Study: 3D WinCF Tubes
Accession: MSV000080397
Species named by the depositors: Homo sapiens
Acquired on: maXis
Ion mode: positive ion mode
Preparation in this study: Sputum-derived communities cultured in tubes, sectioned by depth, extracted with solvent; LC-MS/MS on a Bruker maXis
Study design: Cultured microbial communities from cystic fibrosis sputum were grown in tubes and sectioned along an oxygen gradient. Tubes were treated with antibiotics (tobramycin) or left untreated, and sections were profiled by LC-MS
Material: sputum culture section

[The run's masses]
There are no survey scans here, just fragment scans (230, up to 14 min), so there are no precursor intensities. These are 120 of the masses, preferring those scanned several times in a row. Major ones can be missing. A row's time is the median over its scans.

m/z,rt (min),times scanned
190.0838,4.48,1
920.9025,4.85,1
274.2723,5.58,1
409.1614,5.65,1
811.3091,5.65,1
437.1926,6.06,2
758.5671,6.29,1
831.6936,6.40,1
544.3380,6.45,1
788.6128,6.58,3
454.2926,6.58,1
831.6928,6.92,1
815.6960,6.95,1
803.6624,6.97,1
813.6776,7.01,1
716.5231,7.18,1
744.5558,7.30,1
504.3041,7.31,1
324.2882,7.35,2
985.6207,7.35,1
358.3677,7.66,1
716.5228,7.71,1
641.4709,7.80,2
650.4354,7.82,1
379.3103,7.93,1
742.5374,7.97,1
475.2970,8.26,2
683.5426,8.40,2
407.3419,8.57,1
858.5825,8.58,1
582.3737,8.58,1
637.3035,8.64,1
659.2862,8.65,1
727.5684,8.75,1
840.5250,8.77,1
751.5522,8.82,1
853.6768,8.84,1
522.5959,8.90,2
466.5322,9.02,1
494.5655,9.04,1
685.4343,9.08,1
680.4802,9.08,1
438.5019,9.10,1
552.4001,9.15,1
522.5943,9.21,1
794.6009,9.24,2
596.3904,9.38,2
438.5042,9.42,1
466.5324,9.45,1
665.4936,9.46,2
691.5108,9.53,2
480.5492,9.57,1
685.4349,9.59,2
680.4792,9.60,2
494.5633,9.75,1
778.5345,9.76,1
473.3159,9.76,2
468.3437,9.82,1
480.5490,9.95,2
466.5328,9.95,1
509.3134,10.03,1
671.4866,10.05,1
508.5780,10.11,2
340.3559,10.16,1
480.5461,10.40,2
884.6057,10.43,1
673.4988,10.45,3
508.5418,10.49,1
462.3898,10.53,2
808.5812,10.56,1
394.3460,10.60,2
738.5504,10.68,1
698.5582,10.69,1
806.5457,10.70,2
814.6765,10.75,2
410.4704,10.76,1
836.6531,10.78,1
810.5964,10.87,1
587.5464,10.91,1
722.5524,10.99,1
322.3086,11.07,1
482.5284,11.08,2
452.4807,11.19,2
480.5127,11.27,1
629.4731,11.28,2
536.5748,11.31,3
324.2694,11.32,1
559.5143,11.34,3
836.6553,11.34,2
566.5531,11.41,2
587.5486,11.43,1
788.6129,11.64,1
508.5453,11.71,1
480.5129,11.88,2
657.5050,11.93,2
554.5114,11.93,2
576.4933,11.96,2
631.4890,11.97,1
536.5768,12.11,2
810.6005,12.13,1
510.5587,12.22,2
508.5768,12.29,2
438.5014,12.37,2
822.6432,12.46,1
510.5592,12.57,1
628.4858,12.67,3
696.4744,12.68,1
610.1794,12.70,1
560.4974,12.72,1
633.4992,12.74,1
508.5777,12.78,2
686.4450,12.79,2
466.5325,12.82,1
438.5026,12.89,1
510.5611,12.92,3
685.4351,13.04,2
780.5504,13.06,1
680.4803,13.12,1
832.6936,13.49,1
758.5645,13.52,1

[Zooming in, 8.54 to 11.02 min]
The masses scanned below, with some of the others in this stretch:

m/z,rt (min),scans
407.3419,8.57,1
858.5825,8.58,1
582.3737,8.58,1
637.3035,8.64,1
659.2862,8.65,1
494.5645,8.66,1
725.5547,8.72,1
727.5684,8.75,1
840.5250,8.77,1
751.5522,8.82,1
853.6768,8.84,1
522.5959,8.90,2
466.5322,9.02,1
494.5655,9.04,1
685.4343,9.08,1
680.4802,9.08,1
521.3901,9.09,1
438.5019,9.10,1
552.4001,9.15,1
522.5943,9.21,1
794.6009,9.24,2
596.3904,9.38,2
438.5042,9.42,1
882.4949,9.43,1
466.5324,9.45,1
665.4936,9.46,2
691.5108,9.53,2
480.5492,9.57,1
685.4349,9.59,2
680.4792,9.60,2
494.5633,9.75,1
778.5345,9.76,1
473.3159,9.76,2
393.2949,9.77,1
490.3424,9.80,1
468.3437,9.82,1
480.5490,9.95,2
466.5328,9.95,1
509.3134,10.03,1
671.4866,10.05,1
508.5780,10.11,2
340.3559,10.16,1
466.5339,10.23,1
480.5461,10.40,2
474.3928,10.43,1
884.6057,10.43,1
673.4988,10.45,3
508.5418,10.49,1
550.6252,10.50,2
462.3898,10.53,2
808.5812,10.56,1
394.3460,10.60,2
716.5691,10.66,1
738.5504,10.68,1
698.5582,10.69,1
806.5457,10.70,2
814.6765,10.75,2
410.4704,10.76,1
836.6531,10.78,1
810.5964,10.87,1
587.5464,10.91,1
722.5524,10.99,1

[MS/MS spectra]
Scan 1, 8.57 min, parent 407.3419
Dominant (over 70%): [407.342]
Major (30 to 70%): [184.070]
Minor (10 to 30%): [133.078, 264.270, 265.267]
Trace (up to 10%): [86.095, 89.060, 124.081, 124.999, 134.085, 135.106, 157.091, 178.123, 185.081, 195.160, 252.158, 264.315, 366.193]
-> Small ions: 89.060 C4H9O2+, 86.095 C5H12N+. Often a marker: 86.095 (leucine or isoleucine immonium); isomers are possible. Formula: undetermined. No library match.

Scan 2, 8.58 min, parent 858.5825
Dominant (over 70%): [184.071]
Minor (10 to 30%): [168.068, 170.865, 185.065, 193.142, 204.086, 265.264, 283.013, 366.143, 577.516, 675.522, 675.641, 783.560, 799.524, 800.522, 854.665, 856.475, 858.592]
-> Tentative composition C46H85NO11P+.
Peak assignments: 185.065 C5H13O7+; 193.142 C9H21O4+; 204.086 C8H14NO5+; 283.013 C15H8O4P+; 577.516 C37H69O4+; 858.592 C46H85NO11P+ (precursor)

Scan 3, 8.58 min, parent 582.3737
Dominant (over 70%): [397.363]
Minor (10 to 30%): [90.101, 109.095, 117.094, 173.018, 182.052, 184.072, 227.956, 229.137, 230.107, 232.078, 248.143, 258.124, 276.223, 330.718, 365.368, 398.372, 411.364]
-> A weak lead: LPS 22:0, C28H56NO9P, [M+H]+. A better scan would help confirm this.
Peak assignments: 248.143 C18H18N+; 258.124 C12H21NO3P+; 397.363 C25H49O3+ (C3H8NO6P lost)

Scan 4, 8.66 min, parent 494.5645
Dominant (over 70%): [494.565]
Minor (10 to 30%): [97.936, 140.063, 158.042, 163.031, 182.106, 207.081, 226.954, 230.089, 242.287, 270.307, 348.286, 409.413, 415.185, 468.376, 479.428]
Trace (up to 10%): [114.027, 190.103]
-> Tentative composition C34H72N+. A better scan would help confirm this. Some main peaks are unassigned, so the spectrum may be mixed.

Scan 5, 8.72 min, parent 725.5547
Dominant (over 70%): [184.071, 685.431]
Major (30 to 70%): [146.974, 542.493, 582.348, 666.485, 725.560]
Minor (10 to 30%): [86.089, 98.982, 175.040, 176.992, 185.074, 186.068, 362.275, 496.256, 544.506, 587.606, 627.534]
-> Tentative composition C41H78N2O6P+. A better scan would help confirm this.

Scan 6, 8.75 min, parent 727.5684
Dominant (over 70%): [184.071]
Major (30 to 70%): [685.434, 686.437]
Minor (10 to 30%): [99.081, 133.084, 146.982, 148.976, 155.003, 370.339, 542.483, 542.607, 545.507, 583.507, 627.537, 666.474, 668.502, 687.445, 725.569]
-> Tentative composition C41H80N2O6P+. A better scan would help confirm this. Some main peaks are unassigned, so the spectrum may be mixed.

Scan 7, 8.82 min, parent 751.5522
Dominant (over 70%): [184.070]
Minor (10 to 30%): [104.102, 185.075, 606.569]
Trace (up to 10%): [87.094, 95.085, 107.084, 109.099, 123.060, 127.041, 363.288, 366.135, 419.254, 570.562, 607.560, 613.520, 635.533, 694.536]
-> Small ions: 95.085 C7H11+. Formula: undetermined. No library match.

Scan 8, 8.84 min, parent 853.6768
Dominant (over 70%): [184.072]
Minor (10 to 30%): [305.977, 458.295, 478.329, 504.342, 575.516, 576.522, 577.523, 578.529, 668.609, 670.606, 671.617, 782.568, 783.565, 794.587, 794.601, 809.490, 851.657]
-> Tentative composition C49H94N2O7P+.
Peak assignments: 478.329 C24H49NO6P+; 504.342 C26H51NO6P+; 794.601 C46H85NO7P+ (C3H9N lost)

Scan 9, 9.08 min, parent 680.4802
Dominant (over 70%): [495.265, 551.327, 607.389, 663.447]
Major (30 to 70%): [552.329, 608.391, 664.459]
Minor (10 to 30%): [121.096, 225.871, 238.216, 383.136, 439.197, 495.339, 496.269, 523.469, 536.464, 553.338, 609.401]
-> Likely Tris(2,4-di-tert-butylphenyl)phosphate, CC(C)(C)c1ccc(OP(=O)(Oc2ccc(C(C)(C)C)cc2C(C)(C)C)Oc2ccc(C(C)(C)C)cc2C(C)(C)C)c(C(C)(C)C)c1 (C42H63O4P, [M+NH4]+). Likely class: Organic phosphoric acids and derivatives.
Peak assignments: 238.216 C15H28NO+; 383.136 C22H24O4P+; 495.265 C30H40O4P+ (C12H27N lost); 551.327 C34H48O4P+ (C8H19N lost); 553.338 C34H50O4P+ (C8H17N lost); 607.389 C38H56O4P+ (C4H11N lost); 609.401 C38H58O4P+ (C4H9N lost); 663.447 C42H64O4P+ (NH3 lost)
Structure candidates for C42H63O4P [M+NH4]+, most likely first: Tris(2,4-di-tert-butylphenyl)phosphate, CC(C)(C)c1ccc(OP(=O)(Oc2ccc(C(C)(C)C)cc2C(C)(C)C)Oc2ccc(C(C)(C)C)cc2C(C)(C)C)c(C(C)(C)C)c1 0.80; something else 0.20

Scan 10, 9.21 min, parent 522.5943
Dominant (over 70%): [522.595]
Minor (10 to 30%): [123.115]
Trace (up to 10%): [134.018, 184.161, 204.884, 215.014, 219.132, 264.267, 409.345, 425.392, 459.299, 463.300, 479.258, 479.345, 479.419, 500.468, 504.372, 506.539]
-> Tentative composition C36H76N+. A better scan would help confirm this.

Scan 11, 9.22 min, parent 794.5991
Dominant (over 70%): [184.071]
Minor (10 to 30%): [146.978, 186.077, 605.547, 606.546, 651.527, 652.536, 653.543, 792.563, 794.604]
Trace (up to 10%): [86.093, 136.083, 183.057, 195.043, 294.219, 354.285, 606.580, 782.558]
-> A weak lead: PC O-38:5, C46H84NO7P, [M+H]+. A better scan would help confirm this.
Peak assignments: 195.043 C13H7O2+; 605.547 C39H73O4+ (C7H12NO3P lost); 606.546 C38H72NO4+ (C8H13O3P lost); 606.580 C39H76NO3+ (C7H9O4P lost); 652.536 C39H75NO4P+ (C7H10O3 lost); 794.604 C46H85NO7P+ (precursor)

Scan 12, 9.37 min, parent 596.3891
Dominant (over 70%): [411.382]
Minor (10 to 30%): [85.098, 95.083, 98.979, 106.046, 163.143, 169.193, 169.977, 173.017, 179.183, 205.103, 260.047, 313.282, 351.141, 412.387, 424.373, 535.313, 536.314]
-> Likely the lipid LPS 23:0 (C29H58NO9P, [M+H]+).

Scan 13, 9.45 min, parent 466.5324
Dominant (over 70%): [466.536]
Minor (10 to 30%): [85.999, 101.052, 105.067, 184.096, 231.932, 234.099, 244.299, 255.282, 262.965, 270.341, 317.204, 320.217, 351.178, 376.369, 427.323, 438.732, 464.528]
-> Tentative composition C32H68N+. A better scan would help confirm this. Some main peaks are unassigned, so the spectrum may be mixed.

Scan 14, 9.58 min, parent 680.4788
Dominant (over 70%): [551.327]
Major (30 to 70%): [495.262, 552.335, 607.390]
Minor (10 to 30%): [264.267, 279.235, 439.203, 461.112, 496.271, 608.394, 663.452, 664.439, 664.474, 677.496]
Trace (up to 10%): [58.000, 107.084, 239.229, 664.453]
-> Likely Tris(2,4-di-tert-butylphenyl)phosphate, CC(C)(C)c1ccc(OP(=O)(Oc2ccc(C(C)(C)C)cc2C(C)(C)C)Oc2ccc(C(C)(C)C)cc2C(C)(C)C)c(C(C)(C)C)c1 (C42H63O4P, [M+NH4]+). A better scan would help confirm this.
Peak assignments: 107.084 C8H11+; 264.267 C18H34N+; 439.203 C26H32O4P+; 495.262 C30H40O4P+ (C12H27N lost); 551.327 C34H48O4P+ (C8H19N lost); 607.390 C38H56O4P+ (C4H11N lost); 663.452 C42H64O4P+ (NH3 lost)
Structure candidates for C42H63O4P [M+NH4]+, most likely first: Tris(2,4-di-tert-butylphenyl)phosphate, CC(C)(C)c1ccc(OP(=O)(Oc2ccc(C(C)(C)C)cc2C(C)(C)C)Oc2ccc(C(C)(C)C)cc2C(C)(C)C)c(C(C)(C)C)c1 0.70; something else 0.30

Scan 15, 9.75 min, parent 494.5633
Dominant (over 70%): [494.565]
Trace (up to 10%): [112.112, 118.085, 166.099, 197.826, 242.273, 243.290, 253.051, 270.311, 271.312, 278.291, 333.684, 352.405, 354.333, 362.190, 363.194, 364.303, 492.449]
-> Tentative composition C34H72N+. A better scan would help confirm this.

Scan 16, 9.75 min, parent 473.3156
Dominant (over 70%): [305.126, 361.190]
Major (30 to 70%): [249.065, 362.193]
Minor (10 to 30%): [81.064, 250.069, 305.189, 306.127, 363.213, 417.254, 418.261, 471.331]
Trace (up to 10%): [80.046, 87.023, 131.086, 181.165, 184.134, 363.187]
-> Ion C29H46O3P+, likely [M+H]+ of C29H45O3P; structure open. Likely class: Benzene and substituted derivatives.
Peak assignments: 131.086 C10H11+; 249.065 C13H14O3P+; 305.126 C17H22O3P+ (C12H24 lost); 361.190 C21H30O3P+ (C8H16 lost); 417.254 C25H38O3P+ (C4H8 lost)
Structure candidates for C29H45O3P [M+H]+, most likely first: CC(C)(C)c1ccc(OP(C)(=O)Oc2ccc(C(C)(C)C)cc2C(C)(C)C)c(C(C)(C)C)c1 0.25; bis(2,4-ditert-butylphenyl) methyl phosphite, COP(Oc1ccc(C(C)(C)C)cc1C(C)(C)C)Oc1ccc(C(C)(C)C)cc1C(C)(C)C 0.14; Cc1cc(C(C)(C)C)c(OP(O)Oc2ccc(C(C)(C)C)cc2C(C)(C)C)c(C(C)(C)C)c1 0.11; something else 0.50

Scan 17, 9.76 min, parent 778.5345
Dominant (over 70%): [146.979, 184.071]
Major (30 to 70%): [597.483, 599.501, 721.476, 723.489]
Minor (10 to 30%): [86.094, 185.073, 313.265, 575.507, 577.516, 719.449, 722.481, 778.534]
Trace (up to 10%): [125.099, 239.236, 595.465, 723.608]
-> Tentative composition C42H78NNaO8P+. Likely class: Glycerophospholipids.
Peak assignments: 239.236 C16H31O+; 721.476 C39H71NaO8P+ (C3H7N lost); 778.534 C42H78NNaO8P+ (precursor)

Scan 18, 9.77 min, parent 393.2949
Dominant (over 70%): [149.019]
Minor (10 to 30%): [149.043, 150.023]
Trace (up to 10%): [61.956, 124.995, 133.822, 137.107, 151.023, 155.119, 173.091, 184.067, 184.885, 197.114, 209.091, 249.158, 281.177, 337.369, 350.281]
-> Tentative composition C22H42NaO4+. A better scan would help confirm this. Some main peaks are unassigned, so the spectrum may be mixed.

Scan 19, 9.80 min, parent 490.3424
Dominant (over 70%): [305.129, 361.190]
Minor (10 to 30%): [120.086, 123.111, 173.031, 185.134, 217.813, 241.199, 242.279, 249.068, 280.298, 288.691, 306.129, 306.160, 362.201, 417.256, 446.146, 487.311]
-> Elutes with scan 16, and the two masses fit one molecule, C29H45O3P, as [M+H]+ there and [M+NH4]+ here. From this scan alone: Tentative composition C31H44N3O2+. A better scan would help confirm this.

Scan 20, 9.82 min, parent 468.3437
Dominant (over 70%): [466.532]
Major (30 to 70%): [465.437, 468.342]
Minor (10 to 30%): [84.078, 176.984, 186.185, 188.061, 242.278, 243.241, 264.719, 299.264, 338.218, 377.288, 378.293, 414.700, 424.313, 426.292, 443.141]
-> Composition C28H47NNaO3+; not identified further. Another ion of the same compound would help confirm this. Some main peaks are unassigned, so the spectrum may be mixed.

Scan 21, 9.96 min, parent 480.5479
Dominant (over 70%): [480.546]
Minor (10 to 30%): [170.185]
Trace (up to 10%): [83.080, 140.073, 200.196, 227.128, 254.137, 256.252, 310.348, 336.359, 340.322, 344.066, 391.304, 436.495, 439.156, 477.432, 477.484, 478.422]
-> Tentative composition C33H70N+. A better scan would help confirm this.

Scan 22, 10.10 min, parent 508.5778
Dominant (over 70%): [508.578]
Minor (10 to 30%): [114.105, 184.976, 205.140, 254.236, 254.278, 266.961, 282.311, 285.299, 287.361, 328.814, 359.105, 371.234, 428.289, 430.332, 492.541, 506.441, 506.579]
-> Tentative composition C35H74N+. A better scan would help confirm this. Some main peaks are unassigned, so the spectrum may be mixed.

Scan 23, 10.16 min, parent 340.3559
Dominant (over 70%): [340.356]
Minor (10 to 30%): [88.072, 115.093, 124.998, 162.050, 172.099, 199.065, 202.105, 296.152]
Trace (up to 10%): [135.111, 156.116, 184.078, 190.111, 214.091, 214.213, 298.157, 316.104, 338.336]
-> Tentative composition C22H46NO+. This spectrum alone may not be enough to confirm it. Some main peaks are unassigned, so the spectrum may be mixed.

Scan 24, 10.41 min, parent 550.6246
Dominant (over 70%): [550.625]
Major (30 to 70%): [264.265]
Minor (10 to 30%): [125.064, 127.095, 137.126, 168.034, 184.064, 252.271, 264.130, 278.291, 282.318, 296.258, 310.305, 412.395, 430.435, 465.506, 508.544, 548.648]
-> Tentative composition C38H80N+. A better scan would help confirm this. Some main peaks are unassigned, so the spectrum may be mixed.

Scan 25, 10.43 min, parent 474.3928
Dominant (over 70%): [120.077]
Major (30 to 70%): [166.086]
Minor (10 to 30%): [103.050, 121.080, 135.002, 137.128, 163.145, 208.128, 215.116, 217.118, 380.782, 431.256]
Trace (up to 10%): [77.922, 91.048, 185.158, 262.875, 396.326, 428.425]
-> Ion C30H52NO3+, likely [M+H]+ of C30H51NO3; structure open.
Peak assignments: 166.086 C9H12NO2+; 396.326 C27H42NO+
Structure candidates for C30H51NO3 [M+H]+, most likely first: Phe-C21:0, CCCCCCCCCCCCCCCCCCCCC(=O)NC(Cc1ccccc1)C(=O)O (in silico) 0.08; propan-2-yl (2S)-2-(octadecanoylamino)-3-phenylpropanoate, CCCCCCCCCCCCCCCCCC(=O)NC(Cc1ccccc1)C(=O)OC(C)C 0.04; something else 0.88

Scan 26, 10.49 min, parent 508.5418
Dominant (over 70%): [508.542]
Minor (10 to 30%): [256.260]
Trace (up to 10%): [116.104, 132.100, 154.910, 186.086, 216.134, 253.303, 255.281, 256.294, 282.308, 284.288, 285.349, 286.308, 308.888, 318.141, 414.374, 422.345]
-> Tentative composition C34H70NO+. A better scan would help confirm this.

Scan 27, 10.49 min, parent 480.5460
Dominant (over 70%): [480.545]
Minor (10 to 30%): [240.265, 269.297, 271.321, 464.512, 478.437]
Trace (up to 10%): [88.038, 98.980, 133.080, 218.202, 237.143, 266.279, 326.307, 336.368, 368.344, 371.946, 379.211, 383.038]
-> Tentative composition C33H70N+. A better scan would help confirm this.

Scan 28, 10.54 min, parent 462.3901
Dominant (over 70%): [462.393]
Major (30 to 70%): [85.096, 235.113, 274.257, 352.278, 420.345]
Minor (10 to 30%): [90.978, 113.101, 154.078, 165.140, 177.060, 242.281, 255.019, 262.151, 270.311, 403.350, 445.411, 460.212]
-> Tentative composition C27H53NNaO3+. Another ion of the same compound would help confirm this.

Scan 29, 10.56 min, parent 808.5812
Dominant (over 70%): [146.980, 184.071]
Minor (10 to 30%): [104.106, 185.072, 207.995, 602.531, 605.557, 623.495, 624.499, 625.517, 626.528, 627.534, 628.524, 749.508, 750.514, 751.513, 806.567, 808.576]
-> Ion C46H83NO8P+, likely [M+H]+ of C46H82NO8P; structure open. Likely class: Glycerophospholipids.
Peak assignments: 104.106 C5H14NO+; 605.557 C36H78O4P+; 623.495 C34H72O7P+ (C12H11NO lost); 627.534 C41H71O4+ (C5H12NO4P lost); 749.508 C43H74O8P+ (C3H9N lost); 808.576 C46H83NO8P+ (precursor)

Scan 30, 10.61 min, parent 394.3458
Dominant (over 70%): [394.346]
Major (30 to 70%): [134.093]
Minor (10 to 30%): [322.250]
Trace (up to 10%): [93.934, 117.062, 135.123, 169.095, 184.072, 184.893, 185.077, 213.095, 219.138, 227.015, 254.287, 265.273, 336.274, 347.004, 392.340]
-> Composition C28H44N+; not identified further. A better scan would help confirm this.

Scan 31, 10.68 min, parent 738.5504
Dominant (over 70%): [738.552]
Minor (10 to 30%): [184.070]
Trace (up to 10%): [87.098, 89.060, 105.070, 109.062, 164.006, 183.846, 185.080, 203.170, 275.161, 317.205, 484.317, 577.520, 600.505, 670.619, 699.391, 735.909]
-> Small ions: 105.070 C8H9+, 89.060 C4H9O2+. Often a marker: 89.060 (polyethylene glycol unit); isomers are possible. Formula: undetermined. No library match.

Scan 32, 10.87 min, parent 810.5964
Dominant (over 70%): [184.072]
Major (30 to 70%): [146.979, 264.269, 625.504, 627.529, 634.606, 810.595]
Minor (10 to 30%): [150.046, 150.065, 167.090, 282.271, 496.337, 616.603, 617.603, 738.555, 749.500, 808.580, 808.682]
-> Likely the lipid PC 38:4 (C46H84NO8P, [M+H]+).
Peak assignments: 167.090 C6H15O5+; 264.269 C18H34N+; 496.337 C24H51NO7P+; 616.603 C41H78NO2+ (C5H7O6P lost); 738.555 C46H77NO4P+; 810.595 C46H85NO8P+ (precursor)

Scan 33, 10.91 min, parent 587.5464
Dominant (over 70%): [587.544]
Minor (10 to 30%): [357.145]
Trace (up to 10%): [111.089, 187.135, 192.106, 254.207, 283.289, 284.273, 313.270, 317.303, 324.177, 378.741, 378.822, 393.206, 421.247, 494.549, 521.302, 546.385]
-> Tentative composition C36H72N2NaO2+. Another ion of the same compound would help confirm this.

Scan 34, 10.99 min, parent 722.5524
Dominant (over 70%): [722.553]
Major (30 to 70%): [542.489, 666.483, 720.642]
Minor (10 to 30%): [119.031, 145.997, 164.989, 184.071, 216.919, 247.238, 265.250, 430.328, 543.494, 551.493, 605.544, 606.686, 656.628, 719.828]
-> Losses from the precursor: C6H12O6 to 542.489. Formula: undetermined. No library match.

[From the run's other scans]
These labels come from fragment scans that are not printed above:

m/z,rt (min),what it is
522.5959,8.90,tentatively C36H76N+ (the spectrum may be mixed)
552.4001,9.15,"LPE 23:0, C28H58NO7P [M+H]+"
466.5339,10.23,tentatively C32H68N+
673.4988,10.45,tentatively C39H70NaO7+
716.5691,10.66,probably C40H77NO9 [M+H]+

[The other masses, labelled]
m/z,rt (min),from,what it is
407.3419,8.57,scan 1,unassigned
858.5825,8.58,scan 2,tentatively C46H85NO11P+
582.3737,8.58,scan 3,"tentatively LPS 22:0, C28H56NO9P [M+H]+"
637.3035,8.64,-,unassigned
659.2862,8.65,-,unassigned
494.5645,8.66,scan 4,tentatively C34H72N+ (the spectrum may be mixed)
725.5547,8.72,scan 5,tentatively C41H78N2O6P+
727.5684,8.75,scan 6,tentatively C41H80N2O6P+ (the spectrum may be mixed)
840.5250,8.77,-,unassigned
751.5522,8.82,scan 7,unassigned
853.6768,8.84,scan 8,tentatively C49H94N2O7P+
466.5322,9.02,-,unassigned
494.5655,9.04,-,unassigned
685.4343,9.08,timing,"probably [M+Na]+ of the molecule that gives 680.4802 (likely Tris(2,4-di-tert-butylphenyl)phosphate), usually a lab contaminant"
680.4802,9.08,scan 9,"likely Tris(2,4-di-tert-butylphenyl)phosphate, C42H63O4P [M+NH4]+, usually a lab contaminant"
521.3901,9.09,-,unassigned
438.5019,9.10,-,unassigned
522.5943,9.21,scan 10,tentatively C36H76N+
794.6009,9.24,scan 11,"tentatively PC O-38:5, C46H84NO7P [M+H]+"
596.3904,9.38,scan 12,"likely LPS 23:0, C29H58NO9P [M+H]+"
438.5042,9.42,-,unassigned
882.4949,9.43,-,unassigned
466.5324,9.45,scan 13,tentatively C32H68N+ (the spectrum may be mixed)
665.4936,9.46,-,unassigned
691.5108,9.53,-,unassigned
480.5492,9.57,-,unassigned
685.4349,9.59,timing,"probably [M+Na]+ of the molecule that gives 680.4792 (likely Tris(2,4-di-tert-butylphenyl)phosphate), usually a lab contaminant"
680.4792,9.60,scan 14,"likely Tris(2,4-di-tert-butylphenyl)phosphate, C42H63O4P [M+NH4]+, usually a lab contaminant"
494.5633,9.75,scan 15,tentatively C34H72N+
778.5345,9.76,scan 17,tentatively C42H78NNaO8P+
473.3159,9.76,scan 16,probably C29H45O3P [M+H]+
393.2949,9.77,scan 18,tentatively C22H42NaO4+ (the spectrum may be mixed)
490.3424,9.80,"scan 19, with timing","tentatively C31H44N3O2+, though it may just be [M+NH4]+ of the molecule that gives 473.3159 (C29H45O3P)"
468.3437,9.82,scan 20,probably C28H47NNaO3+ (the spectrum may be mixed)
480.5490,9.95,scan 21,tentatively C33H70N+
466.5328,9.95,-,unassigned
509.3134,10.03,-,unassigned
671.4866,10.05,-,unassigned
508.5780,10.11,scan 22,tentatively C35H74N+ (the spectrum may be mixed)
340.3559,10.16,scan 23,tentatively C22H46NO+ (the spectrum may be mixed)
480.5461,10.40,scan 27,tentatively C33H70N+
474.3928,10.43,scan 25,probably C30H51NO3 [M+H]+
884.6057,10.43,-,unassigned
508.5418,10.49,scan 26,tentatively C34H70NO+
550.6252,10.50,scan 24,tentatively C38H80N+ (the spectrum may be mixed)
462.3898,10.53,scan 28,tentatively C27H53NNaO3+
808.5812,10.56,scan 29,probably C46H82NO8P [M+H]+
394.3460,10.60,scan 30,probably C28H44N+
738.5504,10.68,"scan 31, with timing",probably [M+Na]+ of the molecule that gives 716.5691 (C40H77NO9)
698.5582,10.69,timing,probably [M+H-H2O]+ of the molecule that gives 716.5691 (C40H77NO9)
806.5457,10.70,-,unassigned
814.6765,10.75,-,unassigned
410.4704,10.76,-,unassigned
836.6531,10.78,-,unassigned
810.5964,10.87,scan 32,"likely PC 38:4, C46H84NO8P [M+H]+"
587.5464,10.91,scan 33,tentatively C36H72N2NaO2+
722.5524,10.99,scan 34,unassigned

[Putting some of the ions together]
- At 9.08 min, 2 masses probably come from one molecule, likely Tris(2,4-di-tert-butylphenyl)phosphate (C42H63O4P), usually a lab contaminant: 680.4802 [M+NH4]+ and 685.4343 [M+Na]+.
- At 9.60 min, 2 masses probably come from one molecule, likely Tris(2,4-di-tert-butylphenyl)phosphate (C42H63O4P), usually a lab contaminant: 680.4792 [M+NH4]+ and 685.4349 [M+Na]+.
- At 10.66 min, 3 masses probably come from one molecule, C40H77NO9: 716.5691 [M+H]+, 738.5504 [M+Na]+ and 698.5582 [M+H-H2O]+.